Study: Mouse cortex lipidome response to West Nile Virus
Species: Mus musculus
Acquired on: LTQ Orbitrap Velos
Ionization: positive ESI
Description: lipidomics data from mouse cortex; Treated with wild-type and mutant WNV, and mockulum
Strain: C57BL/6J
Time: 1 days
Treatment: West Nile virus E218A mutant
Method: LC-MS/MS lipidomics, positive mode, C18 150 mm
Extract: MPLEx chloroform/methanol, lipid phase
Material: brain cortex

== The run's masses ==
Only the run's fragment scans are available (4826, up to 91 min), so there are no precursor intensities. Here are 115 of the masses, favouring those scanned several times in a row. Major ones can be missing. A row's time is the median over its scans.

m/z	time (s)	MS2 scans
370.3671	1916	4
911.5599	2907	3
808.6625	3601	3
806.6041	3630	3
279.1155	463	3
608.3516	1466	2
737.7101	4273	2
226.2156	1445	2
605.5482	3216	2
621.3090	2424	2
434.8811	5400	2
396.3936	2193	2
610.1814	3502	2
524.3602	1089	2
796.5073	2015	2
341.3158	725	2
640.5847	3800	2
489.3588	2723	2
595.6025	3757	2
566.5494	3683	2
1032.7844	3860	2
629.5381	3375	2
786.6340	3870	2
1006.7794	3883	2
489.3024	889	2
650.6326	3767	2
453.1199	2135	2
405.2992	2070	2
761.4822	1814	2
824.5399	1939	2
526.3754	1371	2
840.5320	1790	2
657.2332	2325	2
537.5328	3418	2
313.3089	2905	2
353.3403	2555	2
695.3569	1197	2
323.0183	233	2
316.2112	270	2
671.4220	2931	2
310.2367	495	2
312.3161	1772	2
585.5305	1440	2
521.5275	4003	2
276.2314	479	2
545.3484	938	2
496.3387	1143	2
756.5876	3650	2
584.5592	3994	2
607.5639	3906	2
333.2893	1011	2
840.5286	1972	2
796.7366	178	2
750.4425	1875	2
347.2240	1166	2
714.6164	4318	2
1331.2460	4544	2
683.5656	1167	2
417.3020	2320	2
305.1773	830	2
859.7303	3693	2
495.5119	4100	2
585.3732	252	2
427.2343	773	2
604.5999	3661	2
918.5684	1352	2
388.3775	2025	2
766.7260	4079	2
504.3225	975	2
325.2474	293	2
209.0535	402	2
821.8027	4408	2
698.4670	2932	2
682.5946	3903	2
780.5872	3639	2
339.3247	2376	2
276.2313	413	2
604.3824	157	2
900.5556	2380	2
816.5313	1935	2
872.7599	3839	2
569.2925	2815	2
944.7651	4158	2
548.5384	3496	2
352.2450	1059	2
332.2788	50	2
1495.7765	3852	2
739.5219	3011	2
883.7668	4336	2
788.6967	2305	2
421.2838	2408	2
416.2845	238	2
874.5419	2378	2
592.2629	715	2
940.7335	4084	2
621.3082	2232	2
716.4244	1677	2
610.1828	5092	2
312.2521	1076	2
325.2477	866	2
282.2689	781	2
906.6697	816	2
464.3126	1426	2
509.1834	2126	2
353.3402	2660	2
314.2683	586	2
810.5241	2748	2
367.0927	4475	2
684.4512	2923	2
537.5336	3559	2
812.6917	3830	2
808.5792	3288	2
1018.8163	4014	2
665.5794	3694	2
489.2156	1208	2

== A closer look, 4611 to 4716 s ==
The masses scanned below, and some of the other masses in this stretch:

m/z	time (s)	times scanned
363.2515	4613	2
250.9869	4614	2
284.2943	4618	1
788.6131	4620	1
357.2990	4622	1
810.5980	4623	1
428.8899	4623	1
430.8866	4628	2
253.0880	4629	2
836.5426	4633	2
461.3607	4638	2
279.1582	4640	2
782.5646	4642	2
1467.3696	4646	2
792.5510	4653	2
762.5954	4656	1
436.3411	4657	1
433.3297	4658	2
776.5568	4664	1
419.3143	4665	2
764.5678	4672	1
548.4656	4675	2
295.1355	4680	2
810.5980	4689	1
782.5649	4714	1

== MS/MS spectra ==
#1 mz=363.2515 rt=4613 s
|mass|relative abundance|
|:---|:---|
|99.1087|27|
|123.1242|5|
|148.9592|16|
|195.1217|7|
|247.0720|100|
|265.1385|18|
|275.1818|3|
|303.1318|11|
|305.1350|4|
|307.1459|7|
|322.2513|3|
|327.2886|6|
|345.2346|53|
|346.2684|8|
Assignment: Ion formula probably C22H35O4+. Much of the strong signal is not assigned to this ion.

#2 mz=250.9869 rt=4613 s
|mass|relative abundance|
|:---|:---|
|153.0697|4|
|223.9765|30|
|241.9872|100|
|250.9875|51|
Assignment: Likely inorganic or metal-containing ion.

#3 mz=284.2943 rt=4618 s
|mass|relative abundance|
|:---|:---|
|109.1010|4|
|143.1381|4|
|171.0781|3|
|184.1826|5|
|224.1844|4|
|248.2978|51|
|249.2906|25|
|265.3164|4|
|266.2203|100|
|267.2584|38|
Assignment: Ion formula probably C18H38NO+.

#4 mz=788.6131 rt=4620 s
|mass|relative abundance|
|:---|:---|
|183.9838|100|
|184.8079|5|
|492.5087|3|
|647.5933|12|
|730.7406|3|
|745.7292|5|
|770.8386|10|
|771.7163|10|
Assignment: Ion formula probably C44H87NO8P+.

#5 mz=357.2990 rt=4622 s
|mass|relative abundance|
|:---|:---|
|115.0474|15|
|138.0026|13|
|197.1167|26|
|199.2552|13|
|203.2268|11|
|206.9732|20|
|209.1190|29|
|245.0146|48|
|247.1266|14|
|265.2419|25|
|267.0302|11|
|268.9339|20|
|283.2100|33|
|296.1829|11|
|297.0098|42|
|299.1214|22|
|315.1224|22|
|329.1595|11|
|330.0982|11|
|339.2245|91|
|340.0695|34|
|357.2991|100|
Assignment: Ion formula probably C21H41O4+. A better scan would help confirm this. Much of the strong signal is not assigned to this ion.

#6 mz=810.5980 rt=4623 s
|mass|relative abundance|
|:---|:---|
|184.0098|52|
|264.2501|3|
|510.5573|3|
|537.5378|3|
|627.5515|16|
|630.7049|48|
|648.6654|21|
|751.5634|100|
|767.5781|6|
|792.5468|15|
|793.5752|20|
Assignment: Ion formula probably C46H85NO8P+. Likely class: Glycerophospholipids.

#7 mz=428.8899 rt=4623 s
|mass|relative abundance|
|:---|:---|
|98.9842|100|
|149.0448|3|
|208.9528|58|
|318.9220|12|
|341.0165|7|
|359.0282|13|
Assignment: Composition C9H16Cl6O4P+; not identified further.

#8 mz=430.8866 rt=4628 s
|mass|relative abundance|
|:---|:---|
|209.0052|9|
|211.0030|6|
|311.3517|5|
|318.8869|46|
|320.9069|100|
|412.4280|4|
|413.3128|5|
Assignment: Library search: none. Formula candidates: C8H9BrNaO12S+, score 0.73. If right, neutral C8H9BrO12S, [M+Na]+.

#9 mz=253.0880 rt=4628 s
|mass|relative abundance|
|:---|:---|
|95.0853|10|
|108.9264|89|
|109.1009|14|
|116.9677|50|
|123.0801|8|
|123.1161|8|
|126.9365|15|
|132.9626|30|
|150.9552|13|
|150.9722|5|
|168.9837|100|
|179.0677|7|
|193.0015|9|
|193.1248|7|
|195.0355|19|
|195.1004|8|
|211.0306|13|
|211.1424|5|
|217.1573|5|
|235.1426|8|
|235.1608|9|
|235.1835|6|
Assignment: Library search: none. Formula: undetermined. Fragments with one fitting formula: 123.1161 C9H15+, 109.1009 C8H13+, 95.0853 C7H11+.

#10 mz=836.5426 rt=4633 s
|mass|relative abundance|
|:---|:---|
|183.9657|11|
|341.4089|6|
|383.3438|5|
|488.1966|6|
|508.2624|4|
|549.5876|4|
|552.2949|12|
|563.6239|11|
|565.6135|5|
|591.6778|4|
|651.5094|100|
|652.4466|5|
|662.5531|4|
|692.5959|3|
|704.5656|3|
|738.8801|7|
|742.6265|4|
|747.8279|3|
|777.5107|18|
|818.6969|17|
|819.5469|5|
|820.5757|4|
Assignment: C46H79NO10P+; most likely C46H78NO10P as [M+H]+. No structure assigned. Likely class: Glycerophospholipids. A better scan would help confirm this.

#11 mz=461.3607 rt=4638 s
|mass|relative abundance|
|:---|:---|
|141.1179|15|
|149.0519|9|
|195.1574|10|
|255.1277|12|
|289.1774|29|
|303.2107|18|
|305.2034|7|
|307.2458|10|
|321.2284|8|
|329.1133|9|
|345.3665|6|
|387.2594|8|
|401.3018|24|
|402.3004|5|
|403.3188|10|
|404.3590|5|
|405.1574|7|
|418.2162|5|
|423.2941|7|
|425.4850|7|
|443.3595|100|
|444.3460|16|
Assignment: Composition C29H49O4+; not identified further. A better scan would help confirm this. Much of the strong signal is not assigned to this ion.

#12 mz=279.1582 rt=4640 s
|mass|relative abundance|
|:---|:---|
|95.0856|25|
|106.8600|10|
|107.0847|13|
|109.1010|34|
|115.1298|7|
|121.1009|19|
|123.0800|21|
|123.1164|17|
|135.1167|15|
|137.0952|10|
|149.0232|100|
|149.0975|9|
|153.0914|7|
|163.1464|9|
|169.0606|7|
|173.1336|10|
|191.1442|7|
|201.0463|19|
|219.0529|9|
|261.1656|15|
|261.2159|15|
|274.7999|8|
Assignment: C16H23O4+; most likely C16H22O4 as [M+H]+. No structure assigned. Likely class: Benzene and substituted derivatives.

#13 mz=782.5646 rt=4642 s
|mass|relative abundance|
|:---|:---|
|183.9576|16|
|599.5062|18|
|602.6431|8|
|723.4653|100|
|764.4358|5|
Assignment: Composition C42H82NNaO8P+; not identified further. A better scan would help confirm this. Much of the strong signal is not assigned to this ion.

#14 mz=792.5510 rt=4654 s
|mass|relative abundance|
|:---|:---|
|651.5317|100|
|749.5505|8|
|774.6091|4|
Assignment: phosphatidylethanolamine; PE 40:6; C45H78NO8P; [M+H]+.

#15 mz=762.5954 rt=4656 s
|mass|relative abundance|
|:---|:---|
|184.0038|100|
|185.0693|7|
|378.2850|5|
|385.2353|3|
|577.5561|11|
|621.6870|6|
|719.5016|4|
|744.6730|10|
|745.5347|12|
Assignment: Ion formula probably C42H85NO8P+. A better scan would help confirm this.

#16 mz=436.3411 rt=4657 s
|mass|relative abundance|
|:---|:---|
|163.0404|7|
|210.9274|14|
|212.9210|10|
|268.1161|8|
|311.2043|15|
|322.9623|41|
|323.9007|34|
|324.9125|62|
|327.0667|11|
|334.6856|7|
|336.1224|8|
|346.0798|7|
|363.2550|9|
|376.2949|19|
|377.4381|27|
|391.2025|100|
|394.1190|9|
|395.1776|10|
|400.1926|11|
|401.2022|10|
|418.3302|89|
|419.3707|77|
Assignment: Ion formula probably C26H46NO4+. Much of the strong signal is not assigned to this ion.

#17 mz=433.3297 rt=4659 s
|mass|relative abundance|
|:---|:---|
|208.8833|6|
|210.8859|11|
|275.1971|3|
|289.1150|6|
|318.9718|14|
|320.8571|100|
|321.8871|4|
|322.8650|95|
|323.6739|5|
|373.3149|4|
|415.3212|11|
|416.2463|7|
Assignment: Ion formula probably C27H45O4+. Much of the strong signal is not assigned to this ion.

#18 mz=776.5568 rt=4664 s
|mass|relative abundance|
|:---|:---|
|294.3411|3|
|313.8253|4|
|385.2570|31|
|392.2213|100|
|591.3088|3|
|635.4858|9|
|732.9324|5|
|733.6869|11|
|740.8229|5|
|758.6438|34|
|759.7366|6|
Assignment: Probably PE 40:5, C45H80NO8P, as [M+H-H2O]+.

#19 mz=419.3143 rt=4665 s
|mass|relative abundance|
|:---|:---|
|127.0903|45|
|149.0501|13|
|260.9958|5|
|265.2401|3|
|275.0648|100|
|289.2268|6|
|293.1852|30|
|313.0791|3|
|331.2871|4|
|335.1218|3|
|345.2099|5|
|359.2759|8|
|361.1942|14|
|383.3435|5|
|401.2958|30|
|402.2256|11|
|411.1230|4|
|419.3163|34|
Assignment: Ion formula probably C26H43O4+. A better scan would help confirm this. Much of the strong signal is not assigned to this ion.

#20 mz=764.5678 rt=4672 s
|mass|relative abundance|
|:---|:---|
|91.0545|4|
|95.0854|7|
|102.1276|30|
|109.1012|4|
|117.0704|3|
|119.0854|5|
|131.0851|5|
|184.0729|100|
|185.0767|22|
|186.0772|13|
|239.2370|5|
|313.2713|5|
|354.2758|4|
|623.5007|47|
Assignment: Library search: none. Formula: undetermined. Fragments with one fitting formula: 131.0851 C10H11+, 119.0854 C9H11+, 102.1276 C6H16N+, 95.0854 C7H11+.

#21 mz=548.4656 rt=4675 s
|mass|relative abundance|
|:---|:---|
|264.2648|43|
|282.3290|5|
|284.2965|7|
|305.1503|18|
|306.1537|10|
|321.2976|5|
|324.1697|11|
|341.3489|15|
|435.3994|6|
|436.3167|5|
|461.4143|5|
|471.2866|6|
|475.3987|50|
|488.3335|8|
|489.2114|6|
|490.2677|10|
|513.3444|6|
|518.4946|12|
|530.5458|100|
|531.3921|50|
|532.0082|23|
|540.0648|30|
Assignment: Composition C34H62NO4+; not identified further. A better scan would help confirm this. Much of the strong signal is not assigned to this ion.

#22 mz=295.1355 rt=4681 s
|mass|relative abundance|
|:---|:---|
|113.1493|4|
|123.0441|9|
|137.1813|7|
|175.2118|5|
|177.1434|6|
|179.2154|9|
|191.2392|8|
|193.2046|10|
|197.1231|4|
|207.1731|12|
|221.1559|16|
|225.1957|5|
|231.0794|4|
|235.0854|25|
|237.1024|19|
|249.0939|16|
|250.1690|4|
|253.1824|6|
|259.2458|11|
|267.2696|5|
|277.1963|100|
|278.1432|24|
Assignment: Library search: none. Formula: undetermined. Losses from the precursor: C2H6O to 249.0939. Fragments with one fitting formula: 123.0441 C7H7O2+.

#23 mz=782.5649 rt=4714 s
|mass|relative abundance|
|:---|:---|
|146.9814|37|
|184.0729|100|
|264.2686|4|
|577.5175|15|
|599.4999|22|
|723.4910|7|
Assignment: Fragments: 723.4910 C39H73NaO8P+, 264.2686 C18H34N+, 146.9814 C2H5NaO4P+. Composition C42H82NNaO8P+; not identified further. Likely class: Glycerophospholipids.

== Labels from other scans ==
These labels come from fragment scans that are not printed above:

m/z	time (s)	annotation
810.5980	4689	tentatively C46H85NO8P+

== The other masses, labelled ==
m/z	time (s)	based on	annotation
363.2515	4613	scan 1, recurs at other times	tentatively C22H35O4+ (the spectrum may be mixed) (perhaps background, or a peak's tail)
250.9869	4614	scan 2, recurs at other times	probably an inorganic or metal-containing ion (perhaps background, or a peak's tail)
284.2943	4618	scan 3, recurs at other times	tentatively C18H38NO+ (perhaps background, or a peak's tail)
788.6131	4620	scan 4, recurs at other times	tentatively C44H87NO8P+ (perhaps background, or a peak's tail)
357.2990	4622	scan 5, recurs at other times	tentatively C21H41O4+ (the spectrum may be mixed) (perhaps background, or a peak's tail)
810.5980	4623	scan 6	tentatively C46H85NO8P+
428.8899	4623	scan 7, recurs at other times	probably C9H16Cl6O4P+ (perhaps background, or a peak's tail)
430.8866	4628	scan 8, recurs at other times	unassigned (perhaps background, or a peak's tail)
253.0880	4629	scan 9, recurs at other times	unassigned (perhaps background, or a peak's tail)
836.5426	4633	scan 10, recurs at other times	probably C46H78NO10P [M+H]+ (perhaps background, or a peak's tail)
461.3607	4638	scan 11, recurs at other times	probably C29H49O4+ (the spectrum may be mixed) (perhaps background, or a peak's tail)
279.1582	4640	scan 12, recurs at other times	probably C16H22O4 [M+H]+ (perhaps background, or a peak's tail)
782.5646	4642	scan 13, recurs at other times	probably C42H82NNaO8P+ (the spectrum may be mixed) (perhaps background, or a peak's tail)
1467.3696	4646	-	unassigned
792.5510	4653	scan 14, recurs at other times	PE 40:6, C45H78NO8P [M+H]+ (perhaps background, or a peak's tail)
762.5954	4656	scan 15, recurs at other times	tentatively C42H85NO8P+ (perhaps background, or a peak's tail)
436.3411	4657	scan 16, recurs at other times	tentatively C26H46NO4+ (the spectrum may be mixed) (perhaps background, or a peak's tail)
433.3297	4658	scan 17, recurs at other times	tentatively C27H45O4+ (the spectrum may be mixed) (perhaps background, or a peak's tail)
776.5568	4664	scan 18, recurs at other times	likely PE 40:5, C45H80NO8P [M+H-H2O]+ (perhaps background, or a peak's tail)
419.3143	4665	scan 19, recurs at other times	tentatively C26H43O4+ (the spectrum may be mixed) (perhaps background, or a peak's tail)
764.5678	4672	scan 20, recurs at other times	unassigned (perhaps background, or a peak's tail)
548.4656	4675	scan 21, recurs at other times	probably C34H62NO4+ (the spectrum may be mixed) (perhaps background, or a peak's tail)
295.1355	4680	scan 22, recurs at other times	unassigned (perhaps background, or a peak's tail)
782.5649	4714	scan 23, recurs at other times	C42H82NNaO8P+ (perhaps background, or a peak's tail)